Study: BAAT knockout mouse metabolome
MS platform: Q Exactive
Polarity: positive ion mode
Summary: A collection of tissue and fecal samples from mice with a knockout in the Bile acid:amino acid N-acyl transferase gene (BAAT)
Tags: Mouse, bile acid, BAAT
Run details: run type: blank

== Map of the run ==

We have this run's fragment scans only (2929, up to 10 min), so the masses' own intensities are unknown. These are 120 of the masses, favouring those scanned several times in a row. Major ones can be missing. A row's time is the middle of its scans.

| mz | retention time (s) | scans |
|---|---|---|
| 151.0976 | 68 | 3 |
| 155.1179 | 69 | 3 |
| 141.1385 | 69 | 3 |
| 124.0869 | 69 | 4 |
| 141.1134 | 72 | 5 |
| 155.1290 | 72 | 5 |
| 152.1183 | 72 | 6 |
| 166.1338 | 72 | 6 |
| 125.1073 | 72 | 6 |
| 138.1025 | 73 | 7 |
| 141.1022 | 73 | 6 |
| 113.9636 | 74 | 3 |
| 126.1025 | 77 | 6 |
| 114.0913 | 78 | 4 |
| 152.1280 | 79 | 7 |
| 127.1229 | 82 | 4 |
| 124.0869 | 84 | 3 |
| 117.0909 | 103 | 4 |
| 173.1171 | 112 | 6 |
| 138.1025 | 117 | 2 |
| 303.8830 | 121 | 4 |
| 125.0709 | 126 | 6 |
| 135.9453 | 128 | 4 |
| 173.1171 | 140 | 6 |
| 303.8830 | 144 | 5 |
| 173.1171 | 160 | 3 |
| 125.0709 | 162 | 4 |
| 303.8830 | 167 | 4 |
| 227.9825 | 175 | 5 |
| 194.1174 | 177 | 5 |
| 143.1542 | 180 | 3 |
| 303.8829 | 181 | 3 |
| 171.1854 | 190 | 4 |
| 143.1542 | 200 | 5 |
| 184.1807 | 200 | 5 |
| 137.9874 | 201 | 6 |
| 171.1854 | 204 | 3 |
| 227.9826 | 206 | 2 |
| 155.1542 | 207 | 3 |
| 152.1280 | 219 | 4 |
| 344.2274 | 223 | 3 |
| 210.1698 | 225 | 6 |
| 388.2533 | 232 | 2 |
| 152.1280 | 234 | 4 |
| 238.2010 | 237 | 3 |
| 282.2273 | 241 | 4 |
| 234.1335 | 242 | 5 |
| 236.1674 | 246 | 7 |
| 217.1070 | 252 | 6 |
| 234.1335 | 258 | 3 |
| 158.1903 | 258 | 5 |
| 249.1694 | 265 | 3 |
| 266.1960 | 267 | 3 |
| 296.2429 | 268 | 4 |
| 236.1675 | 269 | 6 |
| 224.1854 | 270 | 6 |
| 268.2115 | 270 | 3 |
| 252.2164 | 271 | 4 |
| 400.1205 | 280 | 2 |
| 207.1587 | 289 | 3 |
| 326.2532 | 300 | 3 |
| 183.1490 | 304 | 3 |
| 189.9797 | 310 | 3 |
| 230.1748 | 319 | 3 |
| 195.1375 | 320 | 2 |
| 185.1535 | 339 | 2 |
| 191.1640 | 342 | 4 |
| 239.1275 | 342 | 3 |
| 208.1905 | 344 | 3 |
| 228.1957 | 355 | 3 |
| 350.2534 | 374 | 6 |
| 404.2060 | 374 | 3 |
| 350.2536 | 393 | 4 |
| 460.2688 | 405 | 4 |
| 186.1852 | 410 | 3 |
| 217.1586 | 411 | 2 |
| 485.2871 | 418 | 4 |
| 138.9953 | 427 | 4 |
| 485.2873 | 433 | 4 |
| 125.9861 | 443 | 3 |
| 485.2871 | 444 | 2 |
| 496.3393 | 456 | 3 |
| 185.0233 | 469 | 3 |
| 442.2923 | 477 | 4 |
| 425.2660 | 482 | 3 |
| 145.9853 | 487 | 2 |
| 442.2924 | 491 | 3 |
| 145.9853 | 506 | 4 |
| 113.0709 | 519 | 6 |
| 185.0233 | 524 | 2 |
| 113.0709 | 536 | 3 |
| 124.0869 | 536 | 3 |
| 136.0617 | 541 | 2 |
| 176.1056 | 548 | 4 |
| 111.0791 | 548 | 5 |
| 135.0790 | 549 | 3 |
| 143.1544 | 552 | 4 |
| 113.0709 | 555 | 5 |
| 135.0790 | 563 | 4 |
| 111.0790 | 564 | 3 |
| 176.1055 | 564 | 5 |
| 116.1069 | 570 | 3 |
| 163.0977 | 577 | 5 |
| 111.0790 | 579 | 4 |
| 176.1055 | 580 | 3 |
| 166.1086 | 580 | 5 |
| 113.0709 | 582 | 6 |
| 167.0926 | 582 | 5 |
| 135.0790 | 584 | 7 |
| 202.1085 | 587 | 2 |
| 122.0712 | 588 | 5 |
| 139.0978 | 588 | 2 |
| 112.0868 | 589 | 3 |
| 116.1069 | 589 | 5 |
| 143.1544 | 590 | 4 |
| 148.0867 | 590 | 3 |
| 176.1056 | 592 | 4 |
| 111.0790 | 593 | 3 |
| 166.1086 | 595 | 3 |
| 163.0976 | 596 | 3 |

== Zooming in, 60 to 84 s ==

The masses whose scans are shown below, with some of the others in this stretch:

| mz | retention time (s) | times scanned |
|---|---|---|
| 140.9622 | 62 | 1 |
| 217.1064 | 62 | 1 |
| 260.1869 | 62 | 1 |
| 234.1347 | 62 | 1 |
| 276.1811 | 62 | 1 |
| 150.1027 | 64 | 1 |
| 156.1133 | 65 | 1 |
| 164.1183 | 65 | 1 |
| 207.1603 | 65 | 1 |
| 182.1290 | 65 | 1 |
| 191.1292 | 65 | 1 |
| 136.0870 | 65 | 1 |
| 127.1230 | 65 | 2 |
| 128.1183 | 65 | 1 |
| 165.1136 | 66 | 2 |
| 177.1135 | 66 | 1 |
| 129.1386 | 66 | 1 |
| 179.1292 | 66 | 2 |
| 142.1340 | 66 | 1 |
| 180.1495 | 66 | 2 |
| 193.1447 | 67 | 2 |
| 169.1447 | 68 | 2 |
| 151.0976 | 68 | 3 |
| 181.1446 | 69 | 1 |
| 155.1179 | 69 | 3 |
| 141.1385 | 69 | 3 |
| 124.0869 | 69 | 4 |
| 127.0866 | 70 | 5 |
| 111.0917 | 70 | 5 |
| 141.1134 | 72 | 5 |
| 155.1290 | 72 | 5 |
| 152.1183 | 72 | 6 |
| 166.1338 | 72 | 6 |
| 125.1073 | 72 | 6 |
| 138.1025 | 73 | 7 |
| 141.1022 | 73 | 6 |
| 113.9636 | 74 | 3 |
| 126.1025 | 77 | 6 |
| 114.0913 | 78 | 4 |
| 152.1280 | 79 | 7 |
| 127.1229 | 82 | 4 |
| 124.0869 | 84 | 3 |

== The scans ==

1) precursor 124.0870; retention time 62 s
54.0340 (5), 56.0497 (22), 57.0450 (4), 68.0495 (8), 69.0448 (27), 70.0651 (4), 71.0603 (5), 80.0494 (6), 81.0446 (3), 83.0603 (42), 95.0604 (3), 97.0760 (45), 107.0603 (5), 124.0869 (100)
The ion is C6H10N3+.
Annotated peaks:
- 54.0340 = C3H4N+
- 56.0497 = C3H6N+
- 57.0450 = C2H5N2+
- 68.0495 = C4H6N+
- 69.0448 = C3H5N2+
- 70.0651 = C4H8N+
- 71.0603 = C3H7N2+
- 80.0494 = C5H6N+
- 81.0446 = C4H5N2+
- 83.0603 = C4H7N2+
- 95.0604 = C5H7N2+
- 97.0760 = C5H9N2+
- 107.0603 = C6H7N2+
- 124.0869 = precursor

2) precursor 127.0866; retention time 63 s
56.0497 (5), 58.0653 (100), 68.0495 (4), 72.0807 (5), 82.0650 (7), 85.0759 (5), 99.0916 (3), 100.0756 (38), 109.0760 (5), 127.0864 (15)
C6H11N2O+; most likely C6H10N2O as [M+H]+. No structure assigned.
Annotated peaks:
- 56.0497 = C3H6N+
- 58.0653 = C3H8N+
- 68.0495 = C4H6N+
- 72.0807 = C4H10N+
- 82.0650 = C5H8N+
- 85.0759 = C4H9N2+
- 100.0756 = C5H10NO+
- 109.0760 = C6H9N2+
- 127.0864 = precursor

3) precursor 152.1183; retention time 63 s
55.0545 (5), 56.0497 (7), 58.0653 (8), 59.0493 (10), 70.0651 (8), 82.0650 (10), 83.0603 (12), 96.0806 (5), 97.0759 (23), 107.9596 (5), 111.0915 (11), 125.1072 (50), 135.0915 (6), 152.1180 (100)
C8H14N3+; most likely C8H13N3 as [M+H]+. No structure assigned.
Annotated peaks:
- 55.0545 = C4H7+
- 56.0497 = C3H6N+
- 58.0653 = C3H8N+
- 70.0651 = C4H8N+
- 82.0650 = C5H8N+
- 83.0603 = C4H7N2+
- 96.0806 = C6H10N+
- 97.0759 = C5H9N2+
- 111.0915 = C6H11N2+
- 125.1072 = C7H13N2+
- 135.0915 = C8H11N2+
- 152.1180 = precursor
Ranked candidates for C8H13N3 [M+H]+:
- 1,5-diazabicyclo[3.2.2]nonane-6-carbonitrile, N#CC1CN2CCCN1CC2 0.10
- none of these 0.90

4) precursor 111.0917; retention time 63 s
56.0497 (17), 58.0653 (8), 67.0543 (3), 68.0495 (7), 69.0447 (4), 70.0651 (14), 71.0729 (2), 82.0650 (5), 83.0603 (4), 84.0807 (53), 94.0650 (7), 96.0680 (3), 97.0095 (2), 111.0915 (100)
The ion is C6H11N2+.
Annotated peaks:
- 56.0497 = C3H6N+
- 58.0653 = C3H8N+
- 67.0543 = C5H7+
- 68.0495 = C4H6N+
- 69.0447 = C3H5N2+
- 70.0651 = C4H8N+
- 82.0650 = C5H8N+
- 83.0603 = C4H7N2+
- 84.0807 = C5H10N+
- 94.0650 = C6H8N+
- 111.0915 = precursor

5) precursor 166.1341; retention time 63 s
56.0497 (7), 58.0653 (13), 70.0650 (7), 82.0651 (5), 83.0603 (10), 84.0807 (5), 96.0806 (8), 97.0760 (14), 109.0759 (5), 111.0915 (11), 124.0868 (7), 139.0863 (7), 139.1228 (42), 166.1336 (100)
The ion is C9H16N3+. Possibly formed in the source.
Annotated peaks:
- 56.0497 = C3H6N+
- 58.0653 = C3H8N+
- 70.0650 = C4H8N+
- 82.0651 = C5H8N+
- 83.0603 = C4H7N2+
- 84.0807 = C5H10N+
- 96.0806 = C6H10N+
- 97.0760 = C5H9N2+
- 109.0759 = C6H9N2+
- 111.0915 = C6H11N2+
- 124.0868 = C6H10N3+
- 139.1228 = C8H15N2+
- 166.1336 = precursor

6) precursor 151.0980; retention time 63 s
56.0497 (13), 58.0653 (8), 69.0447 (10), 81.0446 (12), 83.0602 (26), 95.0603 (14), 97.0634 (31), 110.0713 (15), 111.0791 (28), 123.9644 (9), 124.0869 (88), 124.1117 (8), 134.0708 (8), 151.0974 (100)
The ion is C7H11N4+.
Annotated peaks:
- 56.0497 = C3H6N+
- 58.0653 = C3H8N+
- 69.0447 = C3H5N2+
- 81.0446 = C4H5N2+
- 83.0602 = C4H7N2+
- 95.0603 = C5H7N2+
- 110.0713 = C5H8N3+
- 124.0869 = C6H10N3+
- 134.0708 = C7H8N3+
- 151.0974 = precursor

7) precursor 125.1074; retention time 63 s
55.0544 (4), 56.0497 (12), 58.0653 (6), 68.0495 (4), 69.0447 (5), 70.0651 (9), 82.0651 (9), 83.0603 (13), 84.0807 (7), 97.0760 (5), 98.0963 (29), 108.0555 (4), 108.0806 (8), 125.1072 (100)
The ion is C7H13N2+. Possibly formed in the source.
Annotated peaks:
- 55.0544 = C4H7+
- 56.0497 = C3H6N+
- 58.0653 = C3H8N+
- 68.0495 = C4H6N+
- 69.0447 = C3H5N2+
- 70.0651 = C4H8N+
- 82.0651 = C5H8N+
- 83.0603 = C4H7N2+
- 84.0807 = C5H10N+
- 97.0760 = C5H9N2+
- 98.0963 = C6H12N+
- 108.0806 = C7H10N+
- 125.1072 = precursor

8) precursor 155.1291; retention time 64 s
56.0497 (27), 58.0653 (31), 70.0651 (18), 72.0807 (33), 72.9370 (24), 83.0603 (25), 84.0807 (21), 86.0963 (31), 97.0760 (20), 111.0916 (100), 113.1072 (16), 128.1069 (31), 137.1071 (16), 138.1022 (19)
The ion is C7H15N4+.
Annotated peaks:
- 56.0497 = C3H6N+
- 58.0653 = C3H8N+
- 70.0651 = C4H8N+
- 72.0807 = C4H10N+
- 83.0603 = C4H7N2+
- 84.0807 = C5H10N+
- 86.0963 = C5H12N+
- 97.0760 = C5H9N2+
- 111.0916 = C6H11N2+
- 113.1072 = C6H13N2+
- 138.1022 = C7H12N3+

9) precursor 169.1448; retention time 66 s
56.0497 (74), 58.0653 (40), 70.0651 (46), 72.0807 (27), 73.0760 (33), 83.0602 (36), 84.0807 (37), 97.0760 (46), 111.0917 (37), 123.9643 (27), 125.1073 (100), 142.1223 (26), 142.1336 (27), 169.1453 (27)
Elutes with scan 3, and together they fit one molecule, C8H13N3, as [M+H]+ there and [M+NH4]+ here. The ion is then C8H17N4+.
Annotated peaks:
- 56.0497 = C3H6N+
- 58.0653 = C3H8N+
- 70.0651 = C4H8N+
- 72.0807 = C4H10N+
- 73.0760 = C3H9N2+
- 83.0602 = C4H7N2+
- 84.0807 = C5H10N+
- 97.0760 = C5H9N2+
- 111.0917 = C6H11N2+
- 125.1073 = C7H13N2+
- 142.1336 = C7H16N3+
- 169.1453 = precursor

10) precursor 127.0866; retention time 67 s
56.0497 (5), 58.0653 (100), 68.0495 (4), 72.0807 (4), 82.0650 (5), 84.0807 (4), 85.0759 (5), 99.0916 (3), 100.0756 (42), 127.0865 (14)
The ion is C6H11N2O+.
Annotated peaks:
- 56.0497 = C3H6N+
- 58.0653 = C3H8N+
- 72.0807 = C4H10N+
- 82.0650 = C5H8N+
- 85.0759 = C4H9N2+
- 100.0756 = C5H10NO+
- 127.0865 = precursor

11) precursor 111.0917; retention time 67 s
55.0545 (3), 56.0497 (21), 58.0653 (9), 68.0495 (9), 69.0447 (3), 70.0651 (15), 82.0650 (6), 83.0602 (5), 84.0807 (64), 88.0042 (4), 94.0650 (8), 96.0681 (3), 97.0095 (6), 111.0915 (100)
The ion is C6H11N2+.
Annotated peaks:
- 55.0545 = C4H7+
- 56.0497 = C3H6N+
- 58.0653 = C3H8N+
- 68.0495 = C4H6N+
- 69.0447 = C3H5N2+
- 70.0651 = C4H8N+
- 82.0650 = C5H8N+
- 83.0602 = C4H7N2+
- 84.0807 = C5H10N+
- 94.0650 = C6H8N+
- 111.0915 = precursor

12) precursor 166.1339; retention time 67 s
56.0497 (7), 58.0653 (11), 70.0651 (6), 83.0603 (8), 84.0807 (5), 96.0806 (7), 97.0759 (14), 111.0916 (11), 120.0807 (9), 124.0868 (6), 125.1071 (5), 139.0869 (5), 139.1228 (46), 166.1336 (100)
The ion is C9H16N3+. Possibly formed in the source.
Annotated peaks:
- 56.0497 = C3H6N+
- 58.0653 = C3H8N+
- 70.0651 = C4H8N+
- 83.0603 = C4H7N2+
- 84.0807 = C5H10N+
- 96.0806 = C6H10N+
- 97.0759 = C5H9N2+
- 111.0916 = C6H11N2+
- 120.0807 = C8H10N+
- 124.0868 = C6H10N3+
- 125.1071 = C7H13N2+
- 139.1228 = C8H15N2+
- 166.1336 = precursor

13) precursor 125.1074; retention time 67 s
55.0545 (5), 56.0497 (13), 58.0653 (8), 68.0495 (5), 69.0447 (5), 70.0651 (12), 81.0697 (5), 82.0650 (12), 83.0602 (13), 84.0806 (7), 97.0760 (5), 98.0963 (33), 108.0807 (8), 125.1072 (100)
The ion is C7H13N2+.
Annotated peaks:
- 55.0545 = C4H7+
- 56.0497 = C3H6N+
- 58.0653 = C3H8N+
- 68.0495 = C4H6N+
- 69.0447 = C3H5N2+
- 70.0651 = C4H8N+
- 81.0697 = C6H9+
- 82.0650 = C5H8N+
- 83.0602 = C4H7N2+
- 84.0806 = C5H10N+
- 97.0760 = C5H9N2+
- 98.0963 = C6H12N+
- 108.0807 = C7H10N+
- 125.1072 = precursor

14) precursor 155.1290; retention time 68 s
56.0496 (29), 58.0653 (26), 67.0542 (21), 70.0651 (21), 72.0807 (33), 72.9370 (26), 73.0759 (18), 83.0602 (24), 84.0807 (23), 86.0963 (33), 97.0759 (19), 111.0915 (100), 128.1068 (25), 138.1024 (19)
The ion is C7H15N4+.
Annotated peaks:
- 56.0496 = C3H6N+
- 58.0653 = C3H8N+
- 67.0542 = C5H7+
- 70.0651 = C4H8N+
- 72.0807 = C4H10N+
- 73.0759 = C3H9N2+
- 83.0602 = C4H7N2+
- 84.0807 = C5H10N+
- 86.0963 = C5H12N+
- 97.0759 = C5H9N2+
- 111.0915 = C6H11N2+
- 138.1024 = C7H12N3+

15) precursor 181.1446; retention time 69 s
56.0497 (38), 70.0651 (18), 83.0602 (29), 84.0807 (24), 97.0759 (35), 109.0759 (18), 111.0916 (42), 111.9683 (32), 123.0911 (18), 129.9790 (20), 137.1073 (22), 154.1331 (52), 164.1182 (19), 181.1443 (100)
C9H17N4+; most likely C9H16N4 as [M+H]+. No structure assigned.
Annotated peaks:
- 56.0497 = C3H6N+
- 70.0651 = C4H8N+
- 83.0602 = C4H7N2+
- 84.0807 = C5H10N+
- 97.0759 = C5H9N2+
- 109.0759 = C6H9N2+
- 111.0916 = C6H11N2+
- 123.0911 = C7H11N2+
- 137.1073 = C8H13N2+
- 154.1331 = C8H16N3+
- 164.1182 = C9H14N3+
- 181.1443 = precursor

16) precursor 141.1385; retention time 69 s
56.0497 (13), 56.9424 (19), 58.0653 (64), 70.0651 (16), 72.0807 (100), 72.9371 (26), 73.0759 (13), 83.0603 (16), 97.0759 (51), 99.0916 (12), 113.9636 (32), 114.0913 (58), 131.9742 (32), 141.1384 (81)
C8H17N2+; most likely C8H16N2 as [M+H]+. No structure assigned.
Annotated peaks:
- 56.0497 = C3H6N+
- 58.0653 = C3H8N+
- 70.0651 = C4H8N+
- 72.0807 = C4H10N+
- 73.0759 = C3H9N2+
- 83.0603 = C4H7N2+
- 97.0759 = C5H9N2+
- 99.0916 = C5H11N2+
- 141.1384 = precursor

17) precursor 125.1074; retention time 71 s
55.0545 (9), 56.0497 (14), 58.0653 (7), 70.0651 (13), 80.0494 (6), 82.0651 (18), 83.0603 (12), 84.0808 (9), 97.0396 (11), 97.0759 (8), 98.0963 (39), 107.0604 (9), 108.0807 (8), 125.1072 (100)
The ion is C7H13N2+.
Annotated peaks:
- 55.0545 = C4H7+
- 56.0497 = C3H6N+
- 58.0653 = C3H8N+
- 70.0651 = C4H8N+
- 80.0494 = C5H6N+
- 82.0651 = C5H8N+
- 83.0603 = C4H7N2+
- 84.0808 = C5H10N+
- 97.0759 = C5H9N2+
- 98.0963 = C6H12N+
- 108.0807 = C7H10N+
- 125.1072 = precursor

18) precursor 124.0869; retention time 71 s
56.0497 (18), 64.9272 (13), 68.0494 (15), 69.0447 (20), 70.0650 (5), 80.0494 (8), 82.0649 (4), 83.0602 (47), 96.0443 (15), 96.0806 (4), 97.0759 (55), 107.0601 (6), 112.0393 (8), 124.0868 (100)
The ion is C6H10N3+.
Annotated peaks:
- 56.0497 = C3H6N+
- 68.0494 = C4H6N+
- 69.0447 = C3H5N2+
- 70.0650 = C4H8N+
- 80.0494 = C5H6N+
- 82.0649 = C5H8N+
- 83.0602 = C4H7N2+
- 97.0759 = C5H9N2+
- 107.0601 = C6H7N2+
- 124.0868 = precursor

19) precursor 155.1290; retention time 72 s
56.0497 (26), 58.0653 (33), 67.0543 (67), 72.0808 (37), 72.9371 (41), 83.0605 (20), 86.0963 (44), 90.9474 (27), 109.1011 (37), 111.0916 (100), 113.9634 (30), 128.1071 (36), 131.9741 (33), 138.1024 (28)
The ion is C7H15N4+.
Annotated peaks:
- 56.0497 = C3H6N+
- 58.0653 = C3H8N+
- 67.0543 = C5H7+
- 72.0808 = C4H10N+
- 83.0605 = C4H7N2+
- 86.0963 = C5H12N+
- 111.0916 = C6H11N2+
- 138.1024 = C7H12N3+

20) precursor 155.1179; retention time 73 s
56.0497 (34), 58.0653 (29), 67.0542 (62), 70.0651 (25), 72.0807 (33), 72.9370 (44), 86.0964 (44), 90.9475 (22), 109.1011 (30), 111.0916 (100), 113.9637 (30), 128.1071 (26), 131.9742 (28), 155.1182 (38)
C8H15N2O+; most likely C8H14N2O as [M+H]+. No structure assigned.
Annotated peaks:
- 56.0497 = C3H6N+
- 58.0653 = C3H8N+
- 67.0542 = C5H7+
- 70.0651 = C4H8N+
- 72.0807 = C4H10N+
- 86.0964 = C5H12N+
- 111.0916 = C6H11N2+
- 128.1071 = C7H14NO+
- 155.1182 = precursor

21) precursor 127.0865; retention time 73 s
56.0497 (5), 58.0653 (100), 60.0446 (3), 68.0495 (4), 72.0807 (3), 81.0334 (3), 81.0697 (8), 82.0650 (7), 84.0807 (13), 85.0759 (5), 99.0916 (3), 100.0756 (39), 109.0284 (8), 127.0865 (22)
C6H11N2O+; most likely C6H10N2O as [M+H]+. No structure assigned.
Annotated peaks:
- 56.0497 = C3H6N+
- 58.0653 = C3H8N+
- 82.0650 = C5H8N+
- 84.0807 = C5H10N+
- 85.0759 = C4H9N2+
- 100.0756 = C5H10NO+
- 127.0865 = precursor

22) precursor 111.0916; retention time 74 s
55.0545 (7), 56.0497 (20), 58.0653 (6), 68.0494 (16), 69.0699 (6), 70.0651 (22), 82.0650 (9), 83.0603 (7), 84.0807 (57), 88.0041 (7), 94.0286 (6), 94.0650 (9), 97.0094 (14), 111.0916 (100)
The ion is C6H11N2+.
Annotated peaks:
- 55.0545 = C4H7+
- 56.0497 = C3H6N+
- 58.0653 = C3H8N+
- 68.0494 = C4H6N+
- 69.0699 = C5H9+
- 70.0651 = C4H8N+
- 82.0650 = C5H8N+
- 83.0603 = C4H7N2+
- 84.0807 = C5H10N+
- 94.0650 = C6H8N+
- 111.0916 = precursor

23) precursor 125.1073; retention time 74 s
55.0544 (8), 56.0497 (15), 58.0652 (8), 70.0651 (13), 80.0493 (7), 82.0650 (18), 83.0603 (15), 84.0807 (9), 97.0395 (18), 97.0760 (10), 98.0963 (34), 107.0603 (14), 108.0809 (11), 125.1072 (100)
The ion is C7H13N2+. Possibly formed in the source.
Annotated peaks:
- 55.0544 = C4H7+
- 56.0497 = C3H6N+
- 58.0652 = C3H8N+
- 70.0651 = C4H8N+
- 80.0493 = C5H6N+
- 82.0650 = C5H8N+
- 83.0603 = C4H7N2+
- 84.0807 = C5H10N+
- 97.0760 = C5H9N2+
- 98.0963 = C6H12N+
- 108.0809 = C7H10N+
- 125.1072 = precursor

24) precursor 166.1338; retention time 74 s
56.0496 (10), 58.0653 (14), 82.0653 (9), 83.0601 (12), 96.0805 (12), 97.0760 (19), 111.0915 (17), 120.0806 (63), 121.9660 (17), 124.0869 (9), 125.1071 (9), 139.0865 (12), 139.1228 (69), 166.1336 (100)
C9H16N3+; most likely C9H15N3 as [M+H]+. No structure assigned.
Annotated peaks:
- 56.0496 = C3H6N+
- 58.0653 = C3H8N+
- 82.0653 = C5H8N+
- 83.0601 = C4H7N2+
- 96.0805 = C6H10N+
- 97.0760 = C5H9N2+
- 111.0915 = C6H11N2+
- 120.0806 = C8H10N+
- 124.0869 = C6H10N3+
- 125.1071 = C7H13N2+
- 139.1228 = C8H15N2+
- 166.1336 = precursor

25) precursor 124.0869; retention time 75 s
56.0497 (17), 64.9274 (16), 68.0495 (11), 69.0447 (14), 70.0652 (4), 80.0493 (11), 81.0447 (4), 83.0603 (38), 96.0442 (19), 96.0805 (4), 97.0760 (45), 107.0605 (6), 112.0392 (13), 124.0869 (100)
The ion is C6H10N3+.
Annotated peaks:
- 56.0497 = C3H6N+
- 68.0495 = C4H6N+
- 69.0447 = C3H5N2+
- 70.0652 = C4H8N+
- 80.0493 = C5H6N+
- 81.0447 = C4H5N2+
- 83.0603 = C4H7N2+
- 97.0760 = C5H9N2+
- 107.0605 = C6H7N2+
- 124.0869 = precursor

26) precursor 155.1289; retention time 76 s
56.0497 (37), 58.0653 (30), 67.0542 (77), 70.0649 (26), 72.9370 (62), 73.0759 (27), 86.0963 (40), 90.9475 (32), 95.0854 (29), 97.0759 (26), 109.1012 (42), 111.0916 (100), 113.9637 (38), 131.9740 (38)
The ion is C7H15N4+.
Annotated peaks:
- 56.0497 = C3H6N+
- 58.0653 = C3H8N+
- 67.0542 = C5H7+
- 70.0649 = C4H8N+
- 73.0759 = C3H9N2+
- 86.0963 = C5H12N+
- 97.0759 = C5H9N2+
- 111.0916 = C6H11N2+

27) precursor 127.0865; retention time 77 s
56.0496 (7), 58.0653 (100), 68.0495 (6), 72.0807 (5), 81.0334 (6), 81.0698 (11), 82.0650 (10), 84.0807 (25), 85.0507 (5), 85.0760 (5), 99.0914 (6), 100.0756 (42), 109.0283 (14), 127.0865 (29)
The ion is C6H11N2O+.
Annotated peaks:
- 56.0496 = C3H6N+
- 58.0653 = C3H8N+
- 68.0495 = C4H6N+
- 72.0807 = C4H10N+
- 81.0334 = C5H5O+
- 82.0650 = C5H8N+
- 84.0807 = C5H10N+
- 85.0760 = C4H9N2+
- 99.0914 = C5H11N2+
- 100.0756 = C5H10NO+
- 127.0865 = precursor

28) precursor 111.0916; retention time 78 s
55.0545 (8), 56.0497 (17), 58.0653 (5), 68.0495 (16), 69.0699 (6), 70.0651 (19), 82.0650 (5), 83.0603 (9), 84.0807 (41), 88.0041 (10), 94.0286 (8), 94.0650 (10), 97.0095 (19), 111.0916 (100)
The ion is C6H11N2+.
Annotated peaks:
- 55.0545 = C4H7+
- 56.0497 = C3H6N+
- 58.0653 = C3H8N+
- 68.0495 = C4H6N+
- 69.0699 = C5H9+
- 70.0651 = C4H8N+
- 82.0650 = C5H8N+
- 83.0603 = C4H7N2+
- 84.0807 = C5H10N+
- 94.0650 = C6H8N+
- 111.0916 = precursor

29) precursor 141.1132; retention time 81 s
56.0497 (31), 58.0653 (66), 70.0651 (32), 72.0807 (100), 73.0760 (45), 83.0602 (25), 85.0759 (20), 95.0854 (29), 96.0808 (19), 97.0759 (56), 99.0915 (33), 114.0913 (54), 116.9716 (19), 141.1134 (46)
C6H13N4+; most likely C6H12N4 as [M+H]+. No structure assigned.
Annotated peaks:
- 56.0497 = C3H6N+
- 58.0653 = C3H8N+
- 70.0651 = C4H8N+
- 72.0807 = C4H10N+
- 73.0760 = C3H9N2+
- 83.0602 = C4H7N2+
- 85.0759 = C4H9N2+
- 97.0759 = C5H9N2+
- 99.0915 = C5H11N2+
- 141.1134 = precursor

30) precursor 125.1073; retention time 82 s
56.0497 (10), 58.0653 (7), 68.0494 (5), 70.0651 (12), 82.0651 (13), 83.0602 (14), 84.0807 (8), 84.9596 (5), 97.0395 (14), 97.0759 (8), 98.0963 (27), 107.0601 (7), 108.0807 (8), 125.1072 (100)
The ion is C7H13N2+. Possibly formed in the source.
Annotated peaks:
- 56.0497 = C3H6N+
- 58.0653 = C3H8N+
- 68.0494 = C4H6N+
- 70.0651 = C4H8N+
- 82.0651 = C5H8N+
- 83.0602 = C4H7N2+
- 84.0807 = C5H10N+
- 97.0759 = C5H9N2+
- 98.0963 = C6H12N+
- 108.0807 = C7H10N+
- 125.1072 = precursor

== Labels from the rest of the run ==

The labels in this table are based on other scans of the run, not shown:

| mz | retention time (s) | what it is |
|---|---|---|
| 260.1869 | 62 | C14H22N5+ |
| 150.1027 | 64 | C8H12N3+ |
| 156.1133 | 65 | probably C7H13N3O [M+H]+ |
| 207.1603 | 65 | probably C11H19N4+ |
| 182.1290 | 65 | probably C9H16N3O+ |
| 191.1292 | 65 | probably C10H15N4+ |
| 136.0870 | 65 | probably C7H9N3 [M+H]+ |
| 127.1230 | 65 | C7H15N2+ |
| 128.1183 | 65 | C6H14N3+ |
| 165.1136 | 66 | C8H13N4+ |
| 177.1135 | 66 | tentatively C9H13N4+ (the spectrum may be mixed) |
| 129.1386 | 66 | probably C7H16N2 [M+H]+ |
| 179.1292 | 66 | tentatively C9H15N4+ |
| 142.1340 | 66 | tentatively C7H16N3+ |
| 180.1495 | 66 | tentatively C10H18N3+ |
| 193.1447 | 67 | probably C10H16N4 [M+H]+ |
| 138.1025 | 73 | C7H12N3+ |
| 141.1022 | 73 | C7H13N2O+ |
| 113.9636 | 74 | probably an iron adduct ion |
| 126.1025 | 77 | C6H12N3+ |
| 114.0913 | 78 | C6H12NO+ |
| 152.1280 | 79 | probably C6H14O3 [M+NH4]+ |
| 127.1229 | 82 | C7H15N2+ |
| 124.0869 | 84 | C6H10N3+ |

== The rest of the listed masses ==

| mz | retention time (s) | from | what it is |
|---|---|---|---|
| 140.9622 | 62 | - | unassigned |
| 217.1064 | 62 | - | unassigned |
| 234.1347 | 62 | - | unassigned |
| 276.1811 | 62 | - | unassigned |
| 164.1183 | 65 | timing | probably [M+H-NH3]+ of the molecule that gives 181.1446 (C9H16N4) |
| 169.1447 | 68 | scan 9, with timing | probably [M+NH4]+ of the molecule that gives 152.1183 (C8H13N3) |
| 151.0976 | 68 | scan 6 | C7H11N4+ |
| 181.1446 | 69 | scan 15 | probably C9H16N4 [M+H]+ |
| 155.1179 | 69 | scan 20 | probably C8H14N2O [M+H]+ |
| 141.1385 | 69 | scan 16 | probably C8H16N2 [M+H]+ |
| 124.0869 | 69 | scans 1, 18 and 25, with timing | probably [M+H-NH3]+ of the molecule that gives 141.1134 (C6H12N4) |
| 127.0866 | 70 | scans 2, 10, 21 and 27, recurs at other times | probably C6H10N2O [M+H]+ (perhaps background, or a peak's tail) |
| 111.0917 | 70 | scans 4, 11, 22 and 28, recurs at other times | C6H11N2+ (perhaps background, or a peak's tail) |
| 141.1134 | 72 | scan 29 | probably C6H12N4 [M+H]+ |
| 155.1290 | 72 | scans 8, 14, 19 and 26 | C7H15N4+ |
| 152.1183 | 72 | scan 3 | probably C8H13N3 [M+H]+ |
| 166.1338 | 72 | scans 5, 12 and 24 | probably C9H15N3 [M+H]+ |
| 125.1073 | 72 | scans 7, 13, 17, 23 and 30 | C7H13N2+ |

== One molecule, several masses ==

- At 69 s, 2 masses probably come from one molecule, C9H16N4: 181.1446 [M+H]+ and 164.1183 [M+H-NH3]+.
- At 72 s, 2 masses probably come from one molecule, C6H12N4: 141.1134 [M+H]+ and 124.0869 [M+H-NH3]+.
- At 72 s, 2 masses probably come from one molecule, C8H13N3: 152.1183 [M+H]+ and 169.1447 [M+NH4]+.